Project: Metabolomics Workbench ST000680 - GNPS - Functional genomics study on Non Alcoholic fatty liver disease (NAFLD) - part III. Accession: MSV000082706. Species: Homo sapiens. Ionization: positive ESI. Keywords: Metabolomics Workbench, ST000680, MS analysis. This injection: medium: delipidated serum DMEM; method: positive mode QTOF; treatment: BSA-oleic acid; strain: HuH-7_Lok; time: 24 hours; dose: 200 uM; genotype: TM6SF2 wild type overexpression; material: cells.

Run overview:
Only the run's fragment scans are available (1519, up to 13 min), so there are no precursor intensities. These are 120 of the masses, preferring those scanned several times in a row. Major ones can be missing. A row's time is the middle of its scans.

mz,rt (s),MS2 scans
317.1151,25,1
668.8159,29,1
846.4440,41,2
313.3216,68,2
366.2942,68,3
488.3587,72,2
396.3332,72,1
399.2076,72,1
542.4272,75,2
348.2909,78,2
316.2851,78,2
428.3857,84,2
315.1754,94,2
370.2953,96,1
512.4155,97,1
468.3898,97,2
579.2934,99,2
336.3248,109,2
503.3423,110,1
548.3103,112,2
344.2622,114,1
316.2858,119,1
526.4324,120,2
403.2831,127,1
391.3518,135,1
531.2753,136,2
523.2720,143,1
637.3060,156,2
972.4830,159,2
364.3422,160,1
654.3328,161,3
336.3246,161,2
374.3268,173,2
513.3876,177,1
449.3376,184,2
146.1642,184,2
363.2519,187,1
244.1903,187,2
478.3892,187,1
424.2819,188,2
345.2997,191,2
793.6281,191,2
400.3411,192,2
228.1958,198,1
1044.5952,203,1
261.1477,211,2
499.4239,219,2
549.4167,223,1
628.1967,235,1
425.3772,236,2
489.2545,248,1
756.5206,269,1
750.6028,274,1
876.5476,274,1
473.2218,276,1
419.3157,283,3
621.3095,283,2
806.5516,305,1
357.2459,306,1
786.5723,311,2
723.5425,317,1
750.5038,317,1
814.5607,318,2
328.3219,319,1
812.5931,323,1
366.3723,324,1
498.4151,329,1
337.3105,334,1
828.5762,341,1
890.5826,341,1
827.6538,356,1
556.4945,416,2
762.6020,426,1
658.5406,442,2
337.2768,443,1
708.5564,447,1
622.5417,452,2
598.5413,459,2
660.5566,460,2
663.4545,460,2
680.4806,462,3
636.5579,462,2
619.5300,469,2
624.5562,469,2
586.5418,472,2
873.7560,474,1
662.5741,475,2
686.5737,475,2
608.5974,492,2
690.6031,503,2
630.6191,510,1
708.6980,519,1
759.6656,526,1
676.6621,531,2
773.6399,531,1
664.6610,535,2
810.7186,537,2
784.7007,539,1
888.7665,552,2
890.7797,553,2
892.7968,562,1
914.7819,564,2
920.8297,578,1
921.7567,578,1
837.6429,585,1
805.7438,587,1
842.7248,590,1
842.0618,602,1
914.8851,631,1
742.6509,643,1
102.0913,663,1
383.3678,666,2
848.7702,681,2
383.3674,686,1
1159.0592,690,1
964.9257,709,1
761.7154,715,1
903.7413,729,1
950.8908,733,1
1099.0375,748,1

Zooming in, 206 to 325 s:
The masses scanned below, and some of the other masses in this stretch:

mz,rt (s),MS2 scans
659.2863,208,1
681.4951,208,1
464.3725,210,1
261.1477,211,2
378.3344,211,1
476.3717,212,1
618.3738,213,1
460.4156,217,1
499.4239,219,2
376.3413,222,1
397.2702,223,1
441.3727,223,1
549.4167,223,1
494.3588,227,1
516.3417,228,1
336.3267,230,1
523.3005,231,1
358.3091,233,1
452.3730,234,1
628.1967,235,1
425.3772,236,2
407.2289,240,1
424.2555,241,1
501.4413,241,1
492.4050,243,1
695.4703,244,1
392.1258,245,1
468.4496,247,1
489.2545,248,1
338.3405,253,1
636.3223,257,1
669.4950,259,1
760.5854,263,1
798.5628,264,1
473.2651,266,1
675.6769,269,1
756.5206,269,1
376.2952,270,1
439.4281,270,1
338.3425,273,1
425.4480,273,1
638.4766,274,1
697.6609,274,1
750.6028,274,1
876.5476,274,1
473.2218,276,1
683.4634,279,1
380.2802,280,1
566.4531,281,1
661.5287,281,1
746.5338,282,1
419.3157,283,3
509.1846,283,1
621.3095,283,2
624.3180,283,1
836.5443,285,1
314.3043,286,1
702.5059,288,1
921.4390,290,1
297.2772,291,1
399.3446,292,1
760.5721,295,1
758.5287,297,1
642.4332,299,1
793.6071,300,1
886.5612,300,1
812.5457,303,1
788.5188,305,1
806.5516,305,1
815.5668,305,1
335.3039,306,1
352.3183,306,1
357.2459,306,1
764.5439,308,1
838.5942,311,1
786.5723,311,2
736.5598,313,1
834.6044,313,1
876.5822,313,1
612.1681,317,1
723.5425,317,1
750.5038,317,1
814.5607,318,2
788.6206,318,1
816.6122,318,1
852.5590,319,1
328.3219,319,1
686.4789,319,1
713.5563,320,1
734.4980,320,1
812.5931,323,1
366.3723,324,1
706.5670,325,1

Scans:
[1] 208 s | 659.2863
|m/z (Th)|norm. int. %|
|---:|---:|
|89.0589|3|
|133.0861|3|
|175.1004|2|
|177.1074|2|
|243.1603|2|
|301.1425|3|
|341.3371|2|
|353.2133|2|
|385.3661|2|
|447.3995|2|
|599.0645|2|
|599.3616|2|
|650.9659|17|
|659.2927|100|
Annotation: Fragments with one fitting formula: 133.0861 C6H13O3+, 89.0589 C4H9O2+. Often a marker: 133.0861 (polyethylene glycol unit); isomers are possible. No confident formula. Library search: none.

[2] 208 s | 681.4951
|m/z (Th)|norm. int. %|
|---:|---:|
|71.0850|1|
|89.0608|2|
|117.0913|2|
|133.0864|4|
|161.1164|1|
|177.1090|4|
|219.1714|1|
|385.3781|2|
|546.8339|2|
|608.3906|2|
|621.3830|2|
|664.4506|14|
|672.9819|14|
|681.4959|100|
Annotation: Fragments with one fitting formula: 133.0864 C6H13O3+, 117.0913 C6H13O2+, 71.0850 C5H11+. Often a marker: 133.0864 (polyethylene glycol unit); isomers are possible. No confident formula. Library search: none.

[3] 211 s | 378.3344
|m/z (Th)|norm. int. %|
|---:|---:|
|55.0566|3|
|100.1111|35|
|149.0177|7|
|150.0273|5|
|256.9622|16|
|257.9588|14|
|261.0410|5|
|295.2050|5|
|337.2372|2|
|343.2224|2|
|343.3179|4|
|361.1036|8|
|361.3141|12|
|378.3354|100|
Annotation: Best ion formula, uncertain: C22H45NNaO2+. This ion alone may not settle the call.

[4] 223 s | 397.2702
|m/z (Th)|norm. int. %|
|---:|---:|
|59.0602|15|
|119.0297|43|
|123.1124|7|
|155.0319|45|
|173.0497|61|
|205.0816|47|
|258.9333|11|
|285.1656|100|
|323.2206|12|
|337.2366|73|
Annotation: Best ion formula, uncertain: C21H42KO4+. This ion alone may not settle the call.

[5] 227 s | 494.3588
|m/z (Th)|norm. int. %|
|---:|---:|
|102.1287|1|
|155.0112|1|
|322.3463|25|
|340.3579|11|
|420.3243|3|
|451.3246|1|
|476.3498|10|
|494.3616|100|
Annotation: [M+H]+ of LPE O-20:1, C25H52NO6P. (p = 0.91).
Annotated peaks:
494.3616: precursor
476.3498: C25H51NO5P+ loss of H2O
420.3243: C22H47NO4P+ loss of C3H6O2
340.3579: C22H46NO+
322.3463: C22H44N+

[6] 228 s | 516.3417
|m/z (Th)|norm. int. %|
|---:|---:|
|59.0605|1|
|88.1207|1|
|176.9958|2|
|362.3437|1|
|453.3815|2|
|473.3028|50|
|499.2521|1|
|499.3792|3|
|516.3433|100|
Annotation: Comes out with scan 5, and the two masses fit one molecule, C25H52NO6P, as [M+H]+ there and [M+Na]+ here. The ion is then C25H52NNaO6P+.

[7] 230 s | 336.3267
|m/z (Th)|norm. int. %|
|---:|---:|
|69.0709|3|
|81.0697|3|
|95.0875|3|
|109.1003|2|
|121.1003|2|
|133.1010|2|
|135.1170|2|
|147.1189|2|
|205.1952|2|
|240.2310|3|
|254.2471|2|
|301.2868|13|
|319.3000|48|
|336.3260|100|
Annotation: Composition C22H42NO+; not identified further. (p = 0.99).
Annotated peaks:
336.3260: precursor
319.3000: C22H39O+ loss of NH3
254.2471: C16H32NO+ loss of C6H10
240.2310: C15H30NO+ loss of C7H12
205.1952: C15H25+
135.1170: C10H15+
133.1010: C10H13+
121.1003: C9H13+
109.1003: C8H13+
81.0697: C6H9+

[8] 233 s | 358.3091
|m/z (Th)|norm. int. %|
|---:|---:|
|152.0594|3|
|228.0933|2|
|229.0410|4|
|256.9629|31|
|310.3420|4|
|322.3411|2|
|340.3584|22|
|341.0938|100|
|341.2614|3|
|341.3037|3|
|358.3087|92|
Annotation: Best ion formula, uncertain: C22H41NNaO+. This ion alone may not settle the call.

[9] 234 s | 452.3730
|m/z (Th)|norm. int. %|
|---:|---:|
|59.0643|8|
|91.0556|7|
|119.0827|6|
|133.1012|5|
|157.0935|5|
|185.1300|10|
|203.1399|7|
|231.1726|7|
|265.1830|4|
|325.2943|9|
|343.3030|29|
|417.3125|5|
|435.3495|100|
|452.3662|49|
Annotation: Composition C27H50NO4+; not identified further.

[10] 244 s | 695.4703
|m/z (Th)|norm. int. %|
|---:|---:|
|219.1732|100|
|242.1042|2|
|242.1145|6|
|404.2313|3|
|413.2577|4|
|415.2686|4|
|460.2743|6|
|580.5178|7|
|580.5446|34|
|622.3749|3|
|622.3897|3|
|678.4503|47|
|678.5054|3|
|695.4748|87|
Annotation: Best ion formula, uncertain: C40H63N4O6+. (p = 0.67).
Annotated peaks:
695.4748: precursor
678.4503: C40H60N3O6+ loss of NH3

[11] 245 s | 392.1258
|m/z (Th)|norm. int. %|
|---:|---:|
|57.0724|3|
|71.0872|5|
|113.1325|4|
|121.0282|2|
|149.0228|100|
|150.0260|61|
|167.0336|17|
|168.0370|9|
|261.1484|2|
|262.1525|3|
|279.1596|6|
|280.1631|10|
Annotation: Tentative formulas, best first: C16H21F3N3O3S+, score 0.21. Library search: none.

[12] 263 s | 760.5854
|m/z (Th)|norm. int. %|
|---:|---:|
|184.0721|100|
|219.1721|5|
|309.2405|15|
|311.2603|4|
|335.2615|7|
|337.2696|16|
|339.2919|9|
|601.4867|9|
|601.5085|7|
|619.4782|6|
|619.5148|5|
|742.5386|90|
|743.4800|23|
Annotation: Lipid: PC 34:1 (C42H82NO8P, [M+H]+).
Annotated peaks:
309.2405: C19H33O3+

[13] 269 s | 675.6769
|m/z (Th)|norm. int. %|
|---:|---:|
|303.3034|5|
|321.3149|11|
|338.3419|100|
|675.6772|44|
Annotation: Composition C44H87N2O2+; not identified further. (p = 0.98). Class: Fatty Acyls.
Annotated peaks:
675.6772: precursor
338.3419: C22H44NO+
321.3149: C22H41O+
303.3034: C22H39+

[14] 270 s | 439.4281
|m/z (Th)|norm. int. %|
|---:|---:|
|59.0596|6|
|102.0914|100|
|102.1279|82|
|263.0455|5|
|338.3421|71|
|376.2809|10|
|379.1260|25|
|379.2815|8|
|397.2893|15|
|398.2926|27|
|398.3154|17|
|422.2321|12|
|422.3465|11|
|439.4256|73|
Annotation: Fragments with one fitting formula: 102.1279 C6H16N+, 102.0914 C5H12NO+, 59.0596 C2H7N2+. Tentative formulas, best first: C27H55N2O2+, score 0.17. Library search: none.

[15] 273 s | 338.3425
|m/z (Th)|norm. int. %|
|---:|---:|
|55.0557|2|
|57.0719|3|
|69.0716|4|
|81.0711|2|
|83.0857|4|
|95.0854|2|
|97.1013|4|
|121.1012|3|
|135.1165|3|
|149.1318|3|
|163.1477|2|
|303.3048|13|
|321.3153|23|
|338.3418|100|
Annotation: Composition C22H44NO+; not identified further. (p = 1.00). Class: Fatty Acyls.
Annotated peaks:
338.3418: precursor
321.3153: C22H41O+ loss of NH3
303.3048: C22H39+ loss of H2O + NH3
163.1477: C12H19+
149.1318: C11H17+
135.1165: C10H15+
121.1012: C9H13+
97.1013: C7H13+
95.0854: C7H11+
83.0857: C6H11+

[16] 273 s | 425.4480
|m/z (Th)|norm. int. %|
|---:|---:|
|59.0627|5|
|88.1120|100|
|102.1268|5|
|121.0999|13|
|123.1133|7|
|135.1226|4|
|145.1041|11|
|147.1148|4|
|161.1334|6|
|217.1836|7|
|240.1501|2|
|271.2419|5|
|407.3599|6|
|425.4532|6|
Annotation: Fragments with one fitting formula: 88.1120 C5H14N+. Tentative formulas, best first: C27H57N2O+, score 0.16. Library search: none.

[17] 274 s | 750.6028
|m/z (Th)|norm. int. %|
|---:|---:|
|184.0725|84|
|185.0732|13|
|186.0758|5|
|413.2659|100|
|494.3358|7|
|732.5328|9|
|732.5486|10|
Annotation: Tentative formulas, best first: C41H85NO8P+, score 0.68. Top candidate: [M+H]+ of C41H84NO8P. If C41H85NO8P+: fragment formulas: 413.2659 C19H42O7P+, 184.0725 C5H15NO4P+. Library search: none.

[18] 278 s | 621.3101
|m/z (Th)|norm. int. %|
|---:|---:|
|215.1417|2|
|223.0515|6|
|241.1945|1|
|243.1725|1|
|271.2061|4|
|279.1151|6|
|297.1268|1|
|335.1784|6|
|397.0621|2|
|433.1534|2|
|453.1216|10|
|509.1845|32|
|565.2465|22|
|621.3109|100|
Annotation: Likely formula C33H50O7P2 ([M+H]+, ion C33H51O7P2+). (p = 0.94). Class: Benzene and substituted derivatives.
Annotated peaks:
621.3109: precursor
565.2465: C29H43O7P2+ loss of C4H8
509.1845: C25H35O7P2+
453.1216: C21H27O7P2+
433.1534: C19H31O7P2+
271.2061: C19H27O+
223.0515: C11H12O3P+
215.1417: C15H19O+

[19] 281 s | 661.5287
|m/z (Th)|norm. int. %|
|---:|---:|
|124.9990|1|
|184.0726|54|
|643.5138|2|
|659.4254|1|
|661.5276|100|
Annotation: Likely formula C36H73N2O6P ([M+H]+, ion C36H74N2O6P+). (p = 0.99). Class: Sphingolipids.
Annotated peaks:
661.5276: precursor
184.0726: C5H15NO4P+

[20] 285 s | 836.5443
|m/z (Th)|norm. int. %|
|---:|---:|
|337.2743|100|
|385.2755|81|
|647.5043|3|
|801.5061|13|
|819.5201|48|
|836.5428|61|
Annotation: Composition C46H79NO10P+; not identified further. (p = 0.99). Class: Glycerophospholipids.
Annotated peaks:
836.5428: precursor
819.5201: C46H76O10P+ loss of NH3
801.5061: C46H74O9P+ loss of H2O + NH3
337.2743: C21H37O3+

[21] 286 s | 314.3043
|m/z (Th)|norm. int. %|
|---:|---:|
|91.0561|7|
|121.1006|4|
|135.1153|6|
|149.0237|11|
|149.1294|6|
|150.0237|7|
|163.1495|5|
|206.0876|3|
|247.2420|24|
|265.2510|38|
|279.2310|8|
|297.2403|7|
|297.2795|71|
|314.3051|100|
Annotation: Composition C19H40NO2+; not identified further. (p = 1.00).
Annotated peaks:
314.3051: precursor
297.2795: C19H37O2+ loss of NH3
265.2510: C18H33O+
247.2420: C18H31+
121.1006: C9H13+

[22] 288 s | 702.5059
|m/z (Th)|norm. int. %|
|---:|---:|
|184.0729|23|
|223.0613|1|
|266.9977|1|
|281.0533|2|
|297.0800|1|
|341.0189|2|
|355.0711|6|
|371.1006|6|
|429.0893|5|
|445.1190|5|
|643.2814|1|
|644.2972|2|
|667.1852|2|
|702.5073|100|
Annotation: PC 30:2, C38H72NO8P, [M+H]+; phosphatidylcholine by its class-specific fragments.
Annotated peaks:
702.5073: precursor
184.0729: C5H15NO4P+

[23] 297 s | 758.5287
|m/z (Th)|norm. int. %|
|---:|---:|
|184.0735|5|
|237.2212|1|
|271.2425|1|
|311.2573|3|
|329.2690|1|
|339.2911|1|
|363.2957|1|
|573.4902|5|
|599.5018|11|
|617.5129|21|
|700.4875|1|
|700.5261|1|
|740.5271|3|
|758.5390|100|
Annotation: Composition C41H77NO9P+; not identified further. (p = 0.90). Class: Glycerophospholipids.
Annotated peaks:
758.5390: precursor
617.5129: C39H69O5+
599.5018: C39H67O4+
329.2690: C19H37O4+
311.2573: C19H35O3+
184.0735: C5H15NO4P+

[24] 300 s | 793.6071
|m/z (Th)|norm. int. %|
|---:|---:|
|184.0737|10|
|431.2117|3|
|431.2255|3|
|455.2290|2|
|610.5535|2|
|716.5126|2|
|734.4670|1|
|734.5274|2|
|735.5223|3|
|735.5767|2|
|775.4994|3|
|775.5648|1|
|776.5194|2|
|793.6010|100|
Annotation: Best ion formula, uncertain: C42H86N2O9P+. This ion alone may not settle the call.

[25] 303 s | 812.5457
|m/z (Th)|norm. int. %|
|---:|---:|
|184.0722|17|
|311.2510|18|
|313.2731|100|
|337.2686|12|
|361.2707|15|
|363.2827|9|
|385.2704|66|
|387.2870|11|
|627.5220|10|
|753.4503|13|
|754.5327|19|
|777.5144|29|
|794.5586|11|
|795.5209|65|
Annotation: Composition C44H79NO10P+; not identified further. (p = 0.99). Class: Glycerophospholipids.
Annotated peaks:
387.2870: C25H39O3+
385.2704: C18H42O6P+
313.2731: C19H37O3+
184.0722: C5H15NO4P+

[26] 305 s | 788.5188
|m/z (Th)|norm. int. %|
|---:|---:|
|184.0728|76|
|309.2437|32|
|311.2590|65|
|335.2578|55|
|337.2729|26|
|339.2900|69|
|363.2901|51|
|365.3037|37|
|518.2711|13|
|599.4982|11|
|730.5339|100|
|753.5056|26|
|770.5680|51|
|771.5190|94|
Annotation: Precursor ion composition C45H75NO8P+; no structure assigned.
Annotated peaks:
771.5190: C45H74NO7P+•
753.5056: C45H72NO6P+•
365.3037: C23H41O3+
363.2901: C23H39O3+
339.2900: C21H39O3+
337.2729: C21H37O3+
335.2578: C21H35O3+
311.2590: C19H35O3+
309.2437: C19H33O3+
184.0728: C5H15NO4P+

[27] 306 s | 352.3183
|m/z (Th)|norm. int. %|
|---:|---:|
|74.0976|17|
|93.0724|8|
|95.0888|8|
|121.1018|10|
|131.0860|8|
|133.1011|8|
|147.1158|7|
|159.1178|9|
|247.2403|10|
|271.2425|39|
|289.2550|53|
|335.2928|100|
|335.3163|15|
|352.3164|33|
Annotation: Fragments with one fitting formula: 133.1011 C10H13+, 131.0860 C10H11+, 121.1018 C9H13+. No confident formula. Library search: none.

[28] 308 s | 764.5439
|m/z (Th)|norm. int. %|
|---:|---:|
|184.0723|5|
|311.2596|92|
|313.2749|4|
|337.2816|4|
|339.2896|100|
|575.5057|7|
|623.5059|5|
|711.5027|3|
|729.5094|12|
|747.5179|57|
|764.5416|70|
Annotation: Composition C40H79NO10P+; not identified further. (p = 1.00). Class: Glycerophospholipids.
Annotated peaks:
764.5416: precursor
747.5179: C40H76O10P+ loss of NH3
729.5094: C40H74O9P+ loss of H2O + NH3
575.5057: C37H67O4+
339.2896: C21H39O3+
313.2749: C19H37O3+
311.2596: C22H33N+•
184.0723: C5H15NO4P+

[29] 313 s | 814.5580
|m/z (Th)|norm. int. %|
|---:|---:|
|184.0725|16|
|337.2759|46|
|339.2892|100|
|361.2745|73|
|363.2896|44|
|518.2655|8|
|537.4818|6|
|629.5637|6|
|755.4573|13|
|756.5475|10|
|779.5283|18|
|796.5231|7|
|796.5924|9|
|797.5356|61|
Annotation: Composition C44H81NO10P+; not identified further. (p = 0.99). Class: Glycerophospholipids.
Annotated peaks:
797.5356: C44H78O10P+ loss of NH3
629.5637: C38H78O4P+
363.2896: C23H39O3+
361.2745: C23H37O3+
339.2892: C21H39O3+
337.2759: C24H35N+•
184.0725: C5H15NO4P+

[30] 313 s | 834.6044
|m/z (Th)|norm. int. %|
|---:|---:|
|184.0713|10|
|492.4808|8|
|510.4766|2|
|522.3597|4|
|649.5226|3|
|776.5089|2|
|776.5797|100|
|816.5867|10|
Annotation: Composition C48H85NO8P+; not identified further. Some main peaks are unassigned, so the spectrum may be mixed.

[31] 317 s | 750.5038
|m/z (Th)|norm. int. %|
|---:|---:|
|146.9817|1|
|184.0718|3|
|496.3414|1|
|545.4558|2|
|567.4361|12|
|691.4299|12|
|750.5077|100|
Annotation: Likely formula C40H74NO8P ([M+Na]+, ion C40H74NNaO8P+). (p = 0.98). Class: Glycerophospholipids.
Annotated peaks:
750.5077: precursor
691.4299: C37H65NaO8P+ loss of C3H9N
146.9817: C2H5NaO4P+

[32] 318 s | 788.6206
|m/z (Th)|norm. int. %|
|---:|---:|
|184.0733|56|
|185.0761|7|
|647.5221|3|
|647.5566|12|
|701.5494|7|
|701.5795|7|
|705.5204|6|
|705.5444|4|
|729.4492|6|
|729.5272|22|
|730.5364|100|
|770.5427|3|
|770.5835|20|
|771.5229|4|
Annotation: [M+H]+ of PC 36:1, C44H86NO8P (rule-based lipid annotation). Sum composition; the individual chains are not resolved.
Annotated peaks:
770.5835: C44H83O8P+•
730.5364: C40H77NO8P+ loss of C4H10
701.5494: C40H78O7P+ loss of C4H9NO
184.0733: C5H15NO4P+

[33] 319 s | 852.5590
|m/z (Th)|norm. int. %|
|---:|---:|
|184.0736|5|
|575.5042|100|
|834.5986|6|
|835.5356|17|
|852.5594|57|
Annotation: PI 34:2, C43H79O13P, [M+NH4]+; phosphatidylinositol by its class-specific fragments. Sum composition; the individual chains are not resolved.
Annotated peaks:
852.5594: precursor
835.5356: C43H80O13P+ loss of NH3
575.5042: C37H67O4+

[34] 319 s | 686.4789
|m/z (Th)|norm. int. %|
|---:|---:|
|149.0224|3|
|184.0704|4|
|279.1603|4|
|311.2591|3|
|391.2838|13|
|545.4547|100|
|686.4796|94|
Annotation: Lipid: PE 32:3 (C37H68NO8P, [M+H]+).
Annotated peaks:
686.4796: precursor
545.4547: C35H61O4+
391.2838: C24H39O4+

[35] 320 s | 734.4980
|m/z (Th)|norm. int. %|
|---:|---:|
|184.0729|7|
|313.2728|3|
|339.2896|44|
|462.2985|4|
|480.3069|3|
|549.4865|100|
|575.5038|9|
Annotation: [M+H]+ of PS 32:1, C38H72NO10P (rule-based lipid annotation). Sum composition; the individual chains are not resolved.
Annotated peaks:
575.5038: C37H67O4+
549.4865: C35H65O4+
339.2896: C21H39O3+

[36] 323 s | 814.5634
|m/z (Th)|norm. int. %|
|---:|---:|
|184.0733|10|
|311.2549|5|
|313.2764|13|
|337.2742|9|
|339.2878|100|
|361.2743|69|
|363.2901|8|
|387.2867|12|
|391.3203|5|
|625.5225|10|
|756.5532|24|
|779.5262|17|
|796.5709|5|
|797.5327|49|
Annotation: Composition C44H81NO10P+; not identified further. (p = 0.99). Class: Glycerophospholipids.
Annotated peaks:
797.5327: C44H78O10P+ loss of NH3
756.5532: C42H79NO8P+ loss of C2H2O2
391.3203: C25H43O3+
363.2901: C23H39O3+
361.2743: C23H37O3+
339.2878: C21H39O3+
337.2742: C21H37O3+
313.2764: C22H35N+•
184.0733: C5H15NO4P+

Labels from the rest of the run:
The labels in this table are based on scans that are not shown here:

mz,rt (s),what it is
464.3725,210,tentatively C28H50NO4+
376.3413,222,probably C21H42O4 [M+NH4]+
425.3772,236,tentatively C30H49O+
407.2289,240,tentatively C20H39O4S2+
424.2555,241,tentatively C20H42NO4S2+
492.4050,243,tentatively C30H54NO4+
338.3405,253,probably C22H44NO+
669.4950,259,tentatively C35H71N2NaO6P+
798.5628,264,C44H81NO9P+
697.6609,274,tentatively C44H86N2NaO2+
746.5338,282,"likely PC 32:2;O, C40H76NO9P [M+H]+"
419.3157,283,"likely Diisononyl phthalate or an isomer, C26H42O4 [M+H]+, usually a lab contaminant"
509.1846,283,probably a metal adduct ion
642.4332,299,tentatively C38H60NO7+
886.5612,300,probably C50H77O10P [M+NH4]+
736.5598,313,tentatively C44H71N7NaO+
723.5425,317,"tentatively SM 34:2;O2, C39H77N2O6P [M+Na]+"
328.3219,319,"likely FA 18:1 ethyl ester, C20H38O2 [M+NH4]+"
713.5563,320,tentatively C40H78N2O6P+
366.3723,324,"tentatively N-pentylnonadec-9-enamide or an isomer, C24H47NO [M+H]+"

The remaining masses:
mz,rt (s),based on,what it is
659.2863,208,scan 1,not assigned
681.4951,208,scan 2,not assigned
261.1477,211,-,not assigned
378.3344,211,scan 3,tentatively C22H45NNaO2+
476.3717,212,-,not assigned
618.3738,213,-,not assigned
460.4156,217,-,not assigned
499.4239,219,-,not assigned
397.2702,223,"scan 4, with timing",probably [M+K]+ of the molecule that gives 376.3413 (C21H42O4)
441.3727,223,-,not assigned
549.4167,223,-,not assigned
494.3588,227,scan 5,"LPE O-20:1, C25H52NO6P [M+H]+"
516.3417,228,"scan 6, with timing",probably [M+Na]+ of the molecule that gives 494.3588 (LPE O-20:1)
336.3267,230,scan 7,C22H42NO+
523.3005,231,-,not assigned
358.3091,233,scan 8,tentatively C22H41NNaO+
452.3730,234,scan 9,probably C27H50NO4+
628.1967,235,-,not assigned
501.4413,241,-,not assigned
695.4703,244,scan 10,tentatively C40H63N4O6+
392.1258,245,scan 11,not assigned
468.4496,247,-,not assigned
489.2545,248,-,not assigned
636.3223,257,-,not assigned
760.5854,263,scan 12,"PC 34:1, C42H82NO8P [M+H]+"
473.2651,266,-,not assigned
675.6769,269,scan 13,C44H87N2O2+
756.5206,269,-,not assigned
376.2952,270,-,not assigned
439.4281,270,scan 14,not assigned
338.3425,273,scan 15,C22H44NO+
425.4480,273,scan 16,not assigned
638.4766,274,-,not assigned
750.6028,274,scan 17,not assigned
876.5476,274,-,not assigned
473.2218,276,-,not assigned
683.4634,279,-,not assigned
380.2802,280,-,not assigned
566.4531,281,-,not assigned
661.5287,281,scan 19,probably C36H73N2O6P [M+H]+
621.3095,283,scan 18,probably C33H50O7P2 [M+H]+
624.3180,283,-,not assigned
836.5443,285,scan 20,C46H79NO10P+
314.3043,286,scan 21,C19H40NO2+
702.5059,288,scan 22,"PC 30:2, C38H72NO8P [M+H]+"
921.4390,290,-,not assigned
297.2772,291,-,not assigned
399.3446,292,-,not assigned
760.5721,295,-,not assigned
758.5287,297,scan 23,C41H77NO9P+
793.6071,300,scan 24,tentatively C42H86N2O9P+
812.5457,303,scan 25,C44H79NO10P+
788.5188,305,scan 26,C45H75NO8P+
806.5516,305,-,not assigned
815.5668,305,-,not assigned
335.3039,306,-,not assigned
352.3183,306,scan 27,not assigned
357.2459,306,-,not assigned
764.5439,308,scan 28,C40H79NO10P+
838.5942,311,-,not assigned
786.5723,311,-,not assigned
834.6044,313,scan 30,probably C48H85NO8P+ (the spectrum may be mixed)
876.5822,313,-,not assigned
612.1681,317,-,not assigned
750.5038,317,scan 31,probably C40H74NO8P [M+Na]+
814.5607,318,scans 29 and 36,C44H81NO10P+
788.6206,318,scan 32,"PC 36:1, C44H86NO8P [M+H]+"
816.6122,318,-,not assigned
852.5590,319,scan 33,"PI 34:2, C43H79O13P [M+NH4]+"
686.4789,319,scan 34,"PE 32:3, C37H68NO8P [M+H]+"
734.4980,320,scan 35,"PS 32:1, C38H72NO10P [M+H]+"
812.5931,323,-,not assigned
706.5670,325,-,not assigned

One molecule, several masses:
- At 222 s, 2 masses probably come from one molecule, C21H42O4: 376.3413 [M+NH4]+ and 397.2702 [M+K]+.
- At 227 s, 2 masses probably come from one molecule, LPE O-20:1 (C25H52NO6P): 494.3588 [M+H]+ and 516.3417 [M+Na]+.